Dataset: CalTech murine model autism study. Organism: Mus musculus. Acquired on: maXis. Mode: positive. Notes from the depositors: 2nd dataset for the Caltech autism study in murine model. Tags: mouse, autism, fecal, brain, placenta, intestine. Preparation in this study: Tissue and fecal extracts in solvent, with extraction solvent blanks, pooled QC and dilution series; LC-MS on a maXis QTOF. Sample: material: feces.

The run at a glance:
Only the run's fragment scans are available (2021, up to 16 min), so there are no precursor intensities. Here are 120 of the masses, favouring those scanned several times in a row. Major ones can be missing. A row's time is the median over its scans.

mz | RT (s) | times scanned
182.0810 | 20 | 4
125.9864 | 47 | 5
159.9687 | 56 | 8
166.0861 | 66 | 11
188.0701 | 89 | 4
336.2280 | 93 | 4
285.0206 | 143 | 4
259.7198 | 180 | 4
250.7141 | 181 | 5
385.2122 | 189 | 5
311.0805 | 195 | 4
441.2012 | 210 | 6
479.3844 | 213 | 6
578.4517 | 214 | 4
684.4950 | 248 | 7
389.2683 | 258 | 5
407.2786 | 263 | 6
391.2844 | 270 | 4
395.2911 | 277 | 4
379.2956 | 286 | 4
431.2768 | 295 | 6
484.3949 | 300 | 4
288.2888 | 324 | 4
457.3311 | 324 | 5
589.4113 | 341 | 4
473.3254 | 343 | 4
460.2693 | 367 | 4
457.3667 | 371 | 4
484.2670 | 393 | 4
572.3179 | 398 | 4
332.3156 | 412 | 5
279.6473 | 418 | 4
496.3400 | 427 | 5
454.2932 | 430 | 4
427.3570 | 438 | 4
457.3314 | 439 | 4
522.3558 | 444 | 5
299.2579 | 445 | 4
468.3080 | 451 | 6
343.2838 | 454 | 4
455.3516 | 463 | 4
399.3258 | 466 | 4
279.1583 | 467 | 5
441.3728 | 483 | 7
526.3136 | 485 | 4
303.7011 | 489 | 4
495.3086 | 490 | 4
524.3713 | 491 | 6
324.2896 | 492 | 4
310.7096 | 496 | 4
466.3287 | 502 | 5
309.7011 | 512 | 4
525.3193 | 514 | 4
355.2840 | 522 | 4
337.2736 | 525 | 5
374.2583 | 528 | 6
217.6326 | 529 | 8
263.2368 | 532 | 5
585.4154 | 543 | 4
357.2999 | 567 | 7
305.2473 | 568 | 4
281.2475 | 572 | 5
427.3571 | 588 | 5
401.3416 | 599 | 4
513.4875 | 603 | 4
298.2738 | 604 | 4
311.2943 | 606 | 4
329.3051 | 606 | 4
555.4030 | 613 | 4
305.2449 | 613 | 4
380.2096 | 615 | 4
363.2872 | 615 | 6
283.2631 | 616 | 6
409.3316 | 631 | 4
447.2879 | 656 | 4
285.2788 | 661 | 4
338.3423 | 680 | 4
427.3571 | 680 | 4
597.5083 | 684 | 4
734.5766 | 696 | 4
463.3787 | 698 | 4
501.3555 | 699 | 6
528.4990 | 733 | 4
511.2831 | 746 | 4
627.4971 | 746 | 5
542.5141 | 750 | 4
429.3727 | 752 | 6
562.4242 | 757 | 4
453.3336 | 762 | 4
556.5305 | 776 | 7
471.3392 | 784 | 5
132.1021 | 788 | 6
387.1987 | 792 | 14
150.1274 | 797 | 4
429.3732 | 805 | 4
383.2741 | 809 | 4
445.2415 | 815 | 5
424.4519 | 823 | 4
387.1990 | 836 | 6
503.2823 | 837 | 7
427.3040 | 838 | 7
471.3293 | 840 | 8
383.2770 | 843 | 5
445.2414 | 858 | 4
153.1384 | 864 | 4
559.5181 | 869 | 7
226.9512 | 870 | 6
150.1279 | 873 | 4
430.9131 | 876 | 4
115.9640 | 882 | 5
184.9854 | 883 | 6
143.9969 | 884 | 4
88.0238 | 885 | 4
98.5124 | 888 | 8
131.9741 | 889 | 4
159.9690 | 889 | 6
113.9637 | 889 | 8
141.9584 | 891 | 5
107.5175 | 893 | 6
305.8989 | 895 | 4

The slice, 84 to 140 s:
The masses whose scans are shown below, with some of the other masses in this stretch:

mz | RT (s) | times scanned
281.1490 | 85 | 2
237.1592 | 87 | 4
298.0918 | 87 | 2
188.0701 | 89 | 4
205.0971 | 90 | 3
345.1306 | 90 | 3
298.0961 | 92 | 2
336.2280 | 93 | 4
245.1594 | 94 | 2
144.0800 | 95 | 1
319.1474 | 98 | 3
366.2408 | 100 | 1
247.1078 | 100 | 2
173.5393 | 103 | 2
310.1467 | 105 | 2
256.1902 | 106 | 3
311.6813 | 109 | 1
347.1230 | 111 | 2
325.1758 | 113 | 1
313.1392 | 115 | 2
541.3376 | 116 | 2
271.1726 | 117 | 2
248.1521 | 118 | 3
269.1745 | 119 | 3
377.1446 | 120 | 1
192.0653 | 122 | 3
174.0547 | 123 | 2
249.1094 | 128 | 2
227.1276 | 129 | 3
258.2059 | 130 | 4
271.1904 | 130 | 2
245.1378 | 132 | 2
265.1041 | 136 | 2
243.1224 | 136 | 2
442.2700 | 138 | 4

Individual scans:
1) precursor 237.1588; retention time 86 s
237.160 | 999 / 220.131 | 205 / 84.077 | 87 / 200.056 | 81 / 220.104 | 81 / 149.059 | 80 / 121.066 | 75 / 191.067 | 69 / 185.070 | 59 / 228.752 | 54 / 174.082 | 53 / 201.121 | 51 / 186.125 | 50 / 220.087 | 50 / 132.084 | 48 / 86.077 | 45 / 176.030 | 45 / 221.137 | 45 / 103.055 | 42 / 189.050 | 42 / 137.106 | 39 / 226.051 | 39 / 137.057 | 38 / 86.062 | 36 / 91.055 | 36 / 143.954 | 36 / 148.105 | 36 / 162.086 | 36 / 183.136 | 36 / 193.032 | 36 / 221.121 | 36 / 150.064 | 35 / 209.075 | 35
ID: Tentative composition C13H21N2O2+.

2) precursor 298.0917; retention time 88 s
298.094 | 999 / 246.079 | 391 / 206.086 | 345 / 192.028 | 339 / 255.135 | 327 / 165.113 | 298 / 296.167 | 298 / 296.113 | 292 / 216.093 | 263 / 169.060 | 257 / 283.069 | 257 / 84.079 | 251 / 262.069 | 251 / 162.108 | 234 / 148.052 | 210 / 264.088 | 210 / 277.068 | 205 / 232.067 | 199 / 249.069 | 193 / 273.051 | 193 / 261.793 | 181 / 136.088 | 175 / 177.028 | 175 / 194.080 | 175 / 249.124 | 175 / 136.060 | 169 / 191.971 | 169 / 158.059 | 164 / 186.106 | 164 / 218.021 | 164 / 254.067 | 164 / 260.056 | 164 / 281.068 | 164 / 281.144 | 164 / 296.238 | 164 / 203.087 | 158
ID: Tentative composition C13H16NO7+. A better scan would help confirm this.

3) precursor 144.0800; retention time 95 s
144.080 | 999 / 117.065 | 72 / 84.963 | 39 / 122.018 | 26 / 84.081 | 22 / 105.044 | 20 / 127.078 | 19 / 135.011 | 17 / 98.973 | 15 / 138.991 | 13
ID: Tentative composition C10H10N+. A better scan would help confirm this.

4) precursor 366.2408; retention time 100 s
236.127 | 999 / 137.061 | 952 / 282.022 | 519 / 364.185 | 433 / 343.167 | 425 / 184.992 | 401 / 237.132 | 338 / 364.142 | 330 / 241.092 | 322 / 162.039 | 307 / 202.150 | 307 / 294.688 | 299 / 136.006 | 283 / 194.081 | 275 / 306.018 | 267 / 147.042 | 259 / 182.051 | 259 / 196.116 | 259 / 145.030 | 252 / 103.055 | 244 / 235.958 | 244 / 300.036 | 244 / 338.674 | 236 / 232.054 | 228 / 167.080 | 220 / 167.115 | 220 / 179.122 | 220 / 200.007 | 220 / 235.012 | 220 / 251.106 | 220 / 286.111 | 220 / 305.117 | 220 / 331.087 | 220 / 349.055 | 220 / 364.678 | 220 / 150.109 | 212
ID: Tentative composition C19H32N3O4+. A better scan would help confirm this.

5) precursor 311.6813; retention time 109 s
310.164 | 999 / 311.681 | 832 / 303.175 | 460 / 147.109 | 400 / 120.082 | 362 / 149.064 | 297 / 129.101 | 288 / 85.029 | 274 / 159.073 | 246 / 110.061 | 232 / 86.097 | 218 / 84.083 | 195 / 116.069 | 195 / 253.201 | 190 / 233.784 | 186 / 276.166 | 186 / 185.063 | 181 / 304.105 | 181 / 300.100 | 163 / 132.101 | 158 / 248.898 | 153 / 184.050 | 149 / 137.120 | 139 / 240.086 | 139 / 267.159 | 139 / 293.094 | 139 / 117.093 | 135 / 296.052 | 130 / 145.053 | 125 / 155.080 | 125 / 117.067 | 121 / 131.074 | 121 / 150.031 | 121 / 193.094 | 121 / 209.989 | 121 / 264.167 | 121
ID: Fragments with one fitting formula: 86.097 C5H12N+, 85.029 C4H5O2+. Often a marker: 86.097 (leucine or isoleucine immonium); isomers are possible. Formula: undetermined. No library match.

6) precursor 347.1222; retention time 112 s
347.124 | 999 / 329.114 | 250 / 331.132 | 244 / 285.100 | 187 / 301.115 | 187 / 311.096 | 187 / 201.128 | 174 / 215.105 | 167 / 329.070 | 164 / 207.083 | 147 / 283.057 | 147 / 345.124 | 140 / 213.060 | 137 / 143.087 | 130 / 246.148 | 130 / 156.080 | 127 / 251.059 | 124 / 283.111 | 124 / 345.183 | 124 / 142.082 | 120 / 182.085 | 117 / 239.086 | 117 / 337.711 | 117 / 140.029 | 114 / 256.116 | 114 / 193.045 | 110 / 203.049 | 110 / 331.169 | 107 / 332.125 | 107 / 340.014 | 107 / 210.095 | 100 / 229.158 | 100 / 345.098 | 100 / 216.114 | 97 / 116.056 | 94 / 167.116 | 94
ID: Tentative composition C17H19N2O6+. A better scan would help confirm this.

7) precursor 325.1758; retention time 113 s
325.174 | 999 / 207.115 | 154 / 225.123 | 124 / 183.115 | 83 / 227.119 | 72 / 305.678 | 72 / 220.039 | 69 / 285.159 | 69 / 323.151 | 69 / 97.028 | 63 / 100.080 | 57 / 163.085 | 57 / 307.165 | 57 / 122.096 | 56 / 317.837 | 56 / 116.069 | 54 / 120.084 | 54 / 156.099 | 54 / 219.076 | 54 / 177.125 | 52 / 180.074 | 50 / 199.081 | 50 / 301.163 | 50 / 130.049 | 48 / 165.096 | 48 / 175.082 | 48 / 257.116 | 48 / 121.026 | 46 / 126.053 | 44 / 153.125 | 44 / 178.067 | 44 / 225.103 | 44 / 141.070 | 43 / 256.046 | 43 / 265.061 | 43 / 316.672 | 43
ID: Tentative composition C16H25N2O5+. The call may need more than this one scan.

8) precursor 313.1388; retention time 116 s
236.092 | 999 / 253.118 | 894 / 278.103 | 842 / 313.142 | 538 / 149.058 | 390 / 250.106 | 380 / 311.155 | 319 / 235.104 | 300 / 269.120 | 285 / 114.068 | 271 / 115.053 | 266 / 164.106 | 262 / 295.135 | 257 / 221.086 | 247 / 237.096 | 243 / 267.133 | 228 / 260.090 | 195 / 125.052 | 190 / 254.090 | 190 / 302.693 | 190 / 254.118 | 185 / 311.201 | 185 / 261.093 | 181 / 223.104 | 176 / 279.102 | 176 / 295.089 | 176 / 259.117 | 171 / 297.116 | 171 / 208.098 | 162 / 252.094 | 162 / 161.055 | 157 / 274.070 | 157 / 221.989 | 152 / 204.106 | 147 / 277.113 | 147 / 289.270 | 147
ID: Tentative composition C14H21N2O6+. (p = 0.56).
Assigned peaks: 115.053: C9H7+; 149.058: C9H9O2+; 161.055: C5H9N2O4+; 164.106: C10H14NO+; 236.092: C12H14NO4+ loss of C2H7NO2; 250.106: C13H16NO4+ loss of CH5NO2; 253.118: C12H17N2O4+ loss of C2H4O2; 259.117: C12H19O6+ loss of C2H2N2; 260.090: C14H14NO4+ loss of 2 H2O + NH3; 267.133: C13H19N2O4+ loss of CH2O2; 278.103: C14H16NO5+ loss of H2O + NH3; 313.142: C14H21N2O6+ (precursor)

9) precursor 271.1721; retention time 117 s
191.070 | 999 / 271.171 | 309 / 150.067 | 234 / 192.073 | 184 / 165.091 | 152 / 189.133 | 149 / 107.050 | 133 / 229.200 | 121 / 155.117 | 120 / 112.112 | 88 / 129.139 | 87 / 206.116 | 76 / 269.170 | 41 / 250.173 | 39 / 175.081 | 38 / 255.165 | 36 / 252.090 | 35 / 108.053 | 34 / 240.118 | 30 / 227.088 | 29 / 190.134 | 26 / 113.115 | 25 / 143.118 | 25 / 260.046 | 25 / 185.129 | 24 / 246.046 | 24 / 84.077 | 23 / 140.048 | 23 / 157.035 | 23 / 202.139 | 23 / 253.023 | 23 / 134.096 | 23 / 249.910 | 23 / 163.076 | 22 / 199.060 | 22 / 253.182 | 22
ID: Fragments with one fitting formula: 112.112 C7H14N+. Formula: undetermined. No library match.

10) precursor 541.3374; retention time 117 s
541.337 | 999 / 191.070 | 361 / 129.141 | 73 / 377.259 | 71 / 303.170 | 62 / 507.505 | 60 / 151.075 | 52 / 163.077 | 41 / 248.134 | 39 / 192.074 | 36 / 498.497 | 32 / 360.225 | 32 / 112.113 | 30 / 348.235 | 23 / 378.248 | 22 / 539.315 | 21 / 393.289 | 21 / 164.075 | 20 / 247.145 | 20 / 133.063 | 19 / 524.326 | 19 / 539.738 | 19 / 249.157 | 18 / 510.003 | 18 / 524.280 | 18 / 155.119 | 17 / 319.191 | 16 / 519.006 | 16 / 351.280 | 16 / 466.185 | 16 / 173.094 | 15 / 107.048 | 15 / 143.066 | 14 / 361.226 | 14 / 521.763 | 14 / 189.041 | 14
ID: Likely formula C30H44N4O5 ([M+H]+, ion C30H45N4O5+). A better scan would help confirm this. (p = 0.83).
Assigned peaks: 107.048: C7H7O+; 151.075: C9H11O2+; 191.070: C11H11O3+; 247.145: C14H19N2O2+; 303.170: C17H23N2O3+; 351.280: C24H35N2+; 360.225: C20H30N3O3+; 377.259: C25H33N2O+; 393.289: C26H37N2O+; 541.337: C30H45N4O5+ (precursor)

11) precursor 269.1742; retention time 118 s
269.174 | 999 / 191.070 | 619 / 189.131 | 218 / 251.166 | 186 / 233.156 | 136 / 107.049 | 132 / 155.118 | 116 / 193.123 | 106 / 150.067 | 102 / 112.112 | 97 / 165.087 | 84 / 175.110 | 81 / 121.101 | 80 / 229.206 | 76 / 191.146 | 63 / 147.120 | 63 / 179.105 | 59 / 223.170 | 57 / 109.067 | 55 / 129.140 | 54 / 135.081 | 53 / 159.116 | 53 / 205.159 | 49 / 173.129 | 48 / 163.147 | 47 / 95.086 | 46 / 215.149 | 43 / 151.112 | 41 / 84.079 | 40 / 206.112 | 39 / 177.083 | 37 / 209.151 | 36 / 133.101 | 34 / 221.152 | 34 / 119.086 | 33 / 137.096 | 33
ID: Likely formula C15H24O4 ([M+H]+, ion C15H25O4+).

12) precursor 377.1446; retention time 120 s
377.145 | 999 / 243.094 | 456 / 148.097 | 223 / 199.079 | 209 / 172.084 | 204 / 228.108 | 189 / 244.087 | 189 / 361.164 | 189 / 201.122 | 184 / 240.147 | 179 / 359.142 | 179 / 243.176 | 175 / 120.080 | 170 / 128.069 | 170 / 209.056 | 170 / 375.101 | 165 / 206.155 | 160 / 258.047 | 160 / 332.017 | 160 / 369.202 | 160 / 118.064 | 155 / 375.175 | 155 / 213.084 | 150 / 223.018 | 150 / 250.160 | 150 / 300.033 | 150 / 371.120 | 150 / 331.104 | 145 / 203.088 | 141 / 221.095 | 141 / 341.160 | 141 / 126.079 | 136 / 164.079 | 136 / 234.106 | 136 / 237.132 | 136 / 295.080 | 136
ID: Tentative composition C17H21N4O6+.

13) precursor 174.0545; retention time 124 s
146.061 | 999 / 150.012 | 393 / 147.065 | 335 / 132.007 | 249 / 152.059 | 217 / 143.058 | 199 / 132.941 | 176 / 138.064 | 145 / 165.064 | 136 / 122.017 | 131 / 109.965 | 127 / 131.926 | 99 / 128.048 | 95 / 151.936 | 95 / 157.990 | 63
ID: Likely formula C10H7NO2 ([M+H]+, ion C10H8NO2+). Much of the strong signal is not assigned to this ion.

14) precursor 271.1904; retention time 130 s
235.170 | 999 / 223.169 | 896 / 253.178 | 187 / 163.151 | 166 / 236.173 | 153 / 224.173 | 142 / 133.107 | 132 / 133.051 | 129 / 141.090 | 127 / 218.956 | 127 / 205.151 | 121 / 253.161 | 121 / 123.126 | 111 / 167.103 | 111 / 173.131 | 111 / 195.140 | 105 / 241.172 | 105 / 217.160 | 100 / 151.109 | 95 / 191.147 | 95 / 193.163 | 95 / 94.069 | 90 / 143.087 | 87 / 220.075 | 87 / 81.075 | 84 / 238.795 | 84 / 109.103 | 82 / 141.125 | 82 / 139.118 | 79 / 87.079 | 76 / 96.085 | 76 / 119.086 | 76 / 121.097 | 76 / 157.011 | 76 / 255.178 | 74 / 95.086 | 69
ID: Likely formula C15H26O4 ([M+H]+, ion C15H27O4+). (p = 0.83).
Assigned peaks: 87.079: C5H11O+; 95.086: C7H11+; 119.086: C9H11+; 141.090: C8H13O2+; 173.131: C13H17+; 217.160: C15H21O+ loss of 3 H2O; 223.169: C14H23O2+ loss of CH4O2; 235.170: C15H23O2+ loss of 2 H2O; 253.178: C15H25O3+ loss of H2O

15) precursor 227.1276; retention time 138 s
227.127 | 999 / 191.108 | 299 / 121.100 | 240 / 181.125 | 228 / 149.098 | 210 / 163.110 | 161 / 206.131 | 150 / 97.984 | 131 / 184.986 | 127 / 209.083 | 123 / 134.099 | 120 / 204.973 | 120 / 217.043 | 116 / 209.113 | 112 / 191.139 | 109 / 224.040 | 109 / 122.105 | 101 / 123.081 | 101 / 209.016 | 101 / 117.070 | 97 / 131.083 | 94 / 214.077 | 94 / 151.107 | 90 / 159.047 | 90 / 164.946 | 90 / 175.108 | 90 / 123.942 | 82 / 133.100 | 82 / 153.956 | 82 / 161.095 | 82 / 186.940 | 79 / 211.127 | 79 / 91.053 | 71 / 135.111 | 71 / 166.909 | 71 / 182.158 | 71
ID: The ion is C12H19O4+.

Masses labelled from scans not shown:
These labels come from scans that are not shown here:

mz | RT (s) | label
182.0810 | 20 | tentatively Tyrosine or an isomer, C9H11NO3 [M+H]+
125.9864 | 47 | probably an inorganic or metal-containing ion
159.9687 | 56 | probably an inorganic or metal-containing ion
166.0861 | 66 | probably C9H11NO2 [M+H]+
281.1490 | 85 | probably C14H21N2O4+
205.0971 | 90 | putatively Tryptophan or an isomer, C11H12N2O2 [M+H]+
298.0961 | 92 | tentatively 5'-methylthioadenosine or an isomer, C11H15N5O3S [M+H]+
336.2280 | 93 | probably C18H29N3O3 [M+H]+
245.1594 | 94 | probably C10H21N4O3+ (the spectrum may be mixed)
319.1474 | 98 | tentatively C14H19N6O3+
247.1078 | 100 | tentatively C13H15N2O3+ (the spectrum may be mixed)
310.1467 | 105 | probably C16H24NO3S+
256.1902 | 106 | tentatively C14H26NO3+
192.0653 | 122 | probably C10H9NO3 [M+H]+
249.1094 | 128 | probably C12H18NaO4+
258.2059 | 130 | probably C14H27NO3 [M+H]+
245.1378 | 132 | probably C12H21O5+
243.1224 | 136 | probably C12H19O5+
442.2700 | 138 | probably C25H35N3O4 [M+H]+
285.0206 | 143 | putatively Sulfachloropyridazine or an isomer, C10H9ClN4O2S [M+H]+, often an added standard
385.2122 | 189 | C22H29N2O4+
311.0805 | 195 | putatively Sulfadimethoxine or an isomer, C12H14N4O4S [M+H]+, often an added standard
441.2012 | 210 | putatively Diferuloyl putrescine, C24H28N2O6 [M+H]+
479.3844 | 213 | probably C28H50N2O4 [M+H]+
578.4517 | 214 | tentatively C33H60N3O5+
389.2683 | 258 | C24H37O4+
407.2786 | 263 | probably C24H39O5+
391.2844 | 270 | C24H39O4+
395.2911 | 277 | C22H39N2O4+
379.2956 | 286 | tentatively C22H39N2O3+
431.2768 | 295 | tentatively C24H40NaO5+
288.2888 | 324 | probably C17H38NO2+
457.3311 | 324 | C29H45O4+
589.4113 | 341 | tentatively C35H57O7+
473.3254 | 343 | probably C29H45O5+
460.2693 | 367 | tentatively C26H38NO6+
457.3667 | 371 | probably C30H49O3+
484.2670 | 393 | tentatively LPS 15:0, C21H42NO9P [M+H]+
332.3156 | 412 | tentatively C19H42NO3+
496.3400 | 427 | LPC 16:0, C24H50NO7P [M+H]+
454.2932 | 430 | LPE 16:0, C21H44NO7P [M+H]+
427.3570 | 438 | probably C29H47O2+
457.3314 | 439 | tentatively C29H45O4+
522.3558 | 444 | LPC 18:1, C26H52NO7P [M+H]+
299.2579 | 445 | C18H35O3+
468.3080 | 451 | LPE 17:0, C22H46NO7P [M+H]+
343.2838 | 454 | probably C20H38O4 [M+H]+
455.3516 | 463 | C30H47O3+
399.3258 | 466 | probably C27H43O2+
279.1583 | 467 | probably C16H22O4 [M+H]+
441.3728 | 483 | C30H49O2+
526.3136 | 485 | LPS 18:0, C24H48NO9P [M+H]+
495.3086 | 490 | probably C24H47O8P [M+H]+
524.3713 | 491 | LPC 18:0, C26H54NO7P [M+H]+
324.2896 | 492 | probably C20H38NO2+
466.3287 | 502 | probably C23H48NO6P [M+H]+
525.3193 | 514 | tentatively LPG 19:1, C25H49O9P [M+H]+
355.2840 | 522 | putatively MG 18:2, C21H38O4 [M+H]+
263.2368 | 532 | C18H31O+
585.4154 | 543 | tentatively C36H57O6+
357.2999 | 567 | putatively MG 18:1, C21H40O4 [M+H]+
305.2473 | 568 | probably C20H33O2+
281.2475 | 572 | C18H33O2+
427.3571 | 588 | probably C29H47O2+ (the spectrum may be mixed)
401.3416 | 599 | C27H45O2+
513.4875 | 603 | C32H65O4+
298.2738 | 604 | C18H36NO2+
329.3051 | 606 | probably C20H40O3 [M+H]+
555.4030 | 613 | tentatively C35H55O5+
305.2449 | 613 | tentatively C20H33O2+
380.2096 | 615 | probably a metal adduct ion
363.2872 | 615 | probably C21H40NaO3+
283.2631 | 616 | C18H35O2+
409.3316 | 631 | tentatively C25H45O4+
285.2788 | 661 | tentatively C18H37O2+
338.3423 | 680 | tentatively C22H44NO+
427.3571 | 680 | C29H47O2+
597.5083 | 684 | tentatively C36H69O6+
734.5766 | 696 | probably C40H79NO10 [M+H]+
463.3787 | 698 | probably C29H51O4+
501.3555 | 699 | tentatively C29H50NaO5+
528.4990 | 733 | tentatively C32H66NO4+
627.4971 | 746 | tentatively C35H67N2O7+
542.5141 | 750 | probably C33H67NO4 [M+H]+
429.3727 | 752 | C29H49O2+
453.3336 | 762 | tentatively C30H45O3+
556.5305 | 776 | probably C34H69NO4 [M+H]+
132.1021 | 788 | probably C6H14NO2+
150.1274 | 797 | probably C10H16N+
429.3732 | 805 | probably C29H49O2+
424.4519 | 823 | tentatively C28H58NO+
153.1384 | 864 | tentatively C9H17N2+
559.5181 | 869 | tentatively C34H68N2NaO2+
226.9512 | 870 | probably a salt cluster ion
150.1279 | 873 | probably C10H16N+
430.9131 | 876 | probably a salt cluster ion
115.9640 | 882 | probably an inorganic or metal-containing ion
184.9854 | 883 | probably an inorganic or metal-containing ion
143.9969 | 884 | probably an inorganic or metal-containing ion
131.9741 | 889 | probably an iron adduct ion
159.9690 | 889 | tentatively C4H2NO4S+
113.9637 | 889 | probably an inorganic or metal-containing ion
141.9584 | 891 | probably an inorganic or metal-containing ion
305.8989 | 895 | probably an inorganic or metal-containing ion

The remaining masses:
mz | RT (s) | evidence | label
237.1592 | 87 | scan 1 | tentatively C13H21N2O2+
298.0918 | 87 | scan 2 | tentatively C13H16NO7+
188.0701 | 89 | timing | probably [M+H-NH3]+ of the molecule that gives 205.0971 (putatively Tryptophan or an isomer)
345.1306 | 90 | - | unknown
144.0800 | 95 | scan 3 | tentatively C10H10N+
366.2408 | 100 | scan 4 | tentatively C19H32N3O4+
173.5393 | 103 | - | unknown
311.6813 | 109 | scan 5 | unknown
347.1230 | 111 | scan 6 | tentatively C17H19N2O6+
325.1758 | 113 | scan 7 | tentatively C16H25N2O5+
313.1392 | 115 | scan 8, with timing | tentatively C14H21N2O6+, though it may just be [M+2Na-H]+ of the molecule that gives 269.1745 (C15H24O4)
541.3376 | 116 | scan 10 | probably C30H44N4O5 [M+H]+
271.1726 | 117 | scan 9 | unknown
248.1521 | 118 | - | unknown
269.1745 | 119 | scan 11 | probably C15H24O4 [M+H]+
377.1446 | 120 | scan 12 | tentatively C17H21N4O6+
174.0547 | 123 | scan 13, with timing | probably [M+H-H2O]+ of the molecule that gives 192.0653 (C10H9NO3)
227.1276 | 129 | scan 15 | probably C12H19O4+
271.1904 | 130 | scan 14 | probably C15H26O4 [M+H]+
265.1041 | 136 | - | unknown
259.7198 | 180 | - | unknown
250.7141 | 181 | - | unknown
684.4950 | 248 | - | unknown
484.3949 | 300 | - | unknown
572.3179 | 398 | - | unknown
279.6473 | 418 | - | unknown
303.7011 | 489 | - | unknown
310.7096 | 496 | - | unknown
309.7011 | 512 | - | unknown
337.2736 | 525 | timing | probably [M+H-H2O]+ of the molecule that gives 355.2840 (putatively MG 18:2)
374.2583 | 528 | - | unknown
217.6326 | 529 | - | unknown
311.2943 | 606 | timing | probably [M+H-H2O]+ of the molecule that gives 329.3051 (C20H40O3)
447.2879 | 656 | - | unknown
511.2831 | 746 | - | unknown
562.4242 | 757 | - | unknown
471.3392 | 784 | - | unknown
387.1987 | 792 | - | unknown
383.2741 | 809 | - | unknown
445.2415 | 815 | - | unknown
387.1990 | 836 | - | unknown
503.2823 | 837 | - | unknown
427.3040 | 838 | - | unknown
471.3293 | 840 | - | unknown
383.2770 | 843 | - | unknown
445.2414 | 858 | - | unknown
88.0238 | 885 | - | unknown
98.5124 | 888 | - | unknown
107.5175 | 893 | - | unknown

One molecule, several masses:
- At 90 s, 2 masses probably come from one molecule, putatively Tryptophan or an isomer (C11H12N2O2): 205.0971 [M+H]+ and 188.0701 [M+H-NH3]+.
- At 122 s, 2 masses probably come from one molecule, C10H9NO3: 192.0653 [M+H]+ and 174.0547 [M+H-H2O]+.
- At 522 s, 2 masses probably come from one molecule, putatively MG 18:2 (C21H38O4): 355.2840 [M+H]+ and 337.2736 [M+H-H2O]+.
- At 606 s, 2 masses probably come from one molecule, C20H40O3: 329.3051 [M+H]+ and 311.2943 [M+H-H2O]+.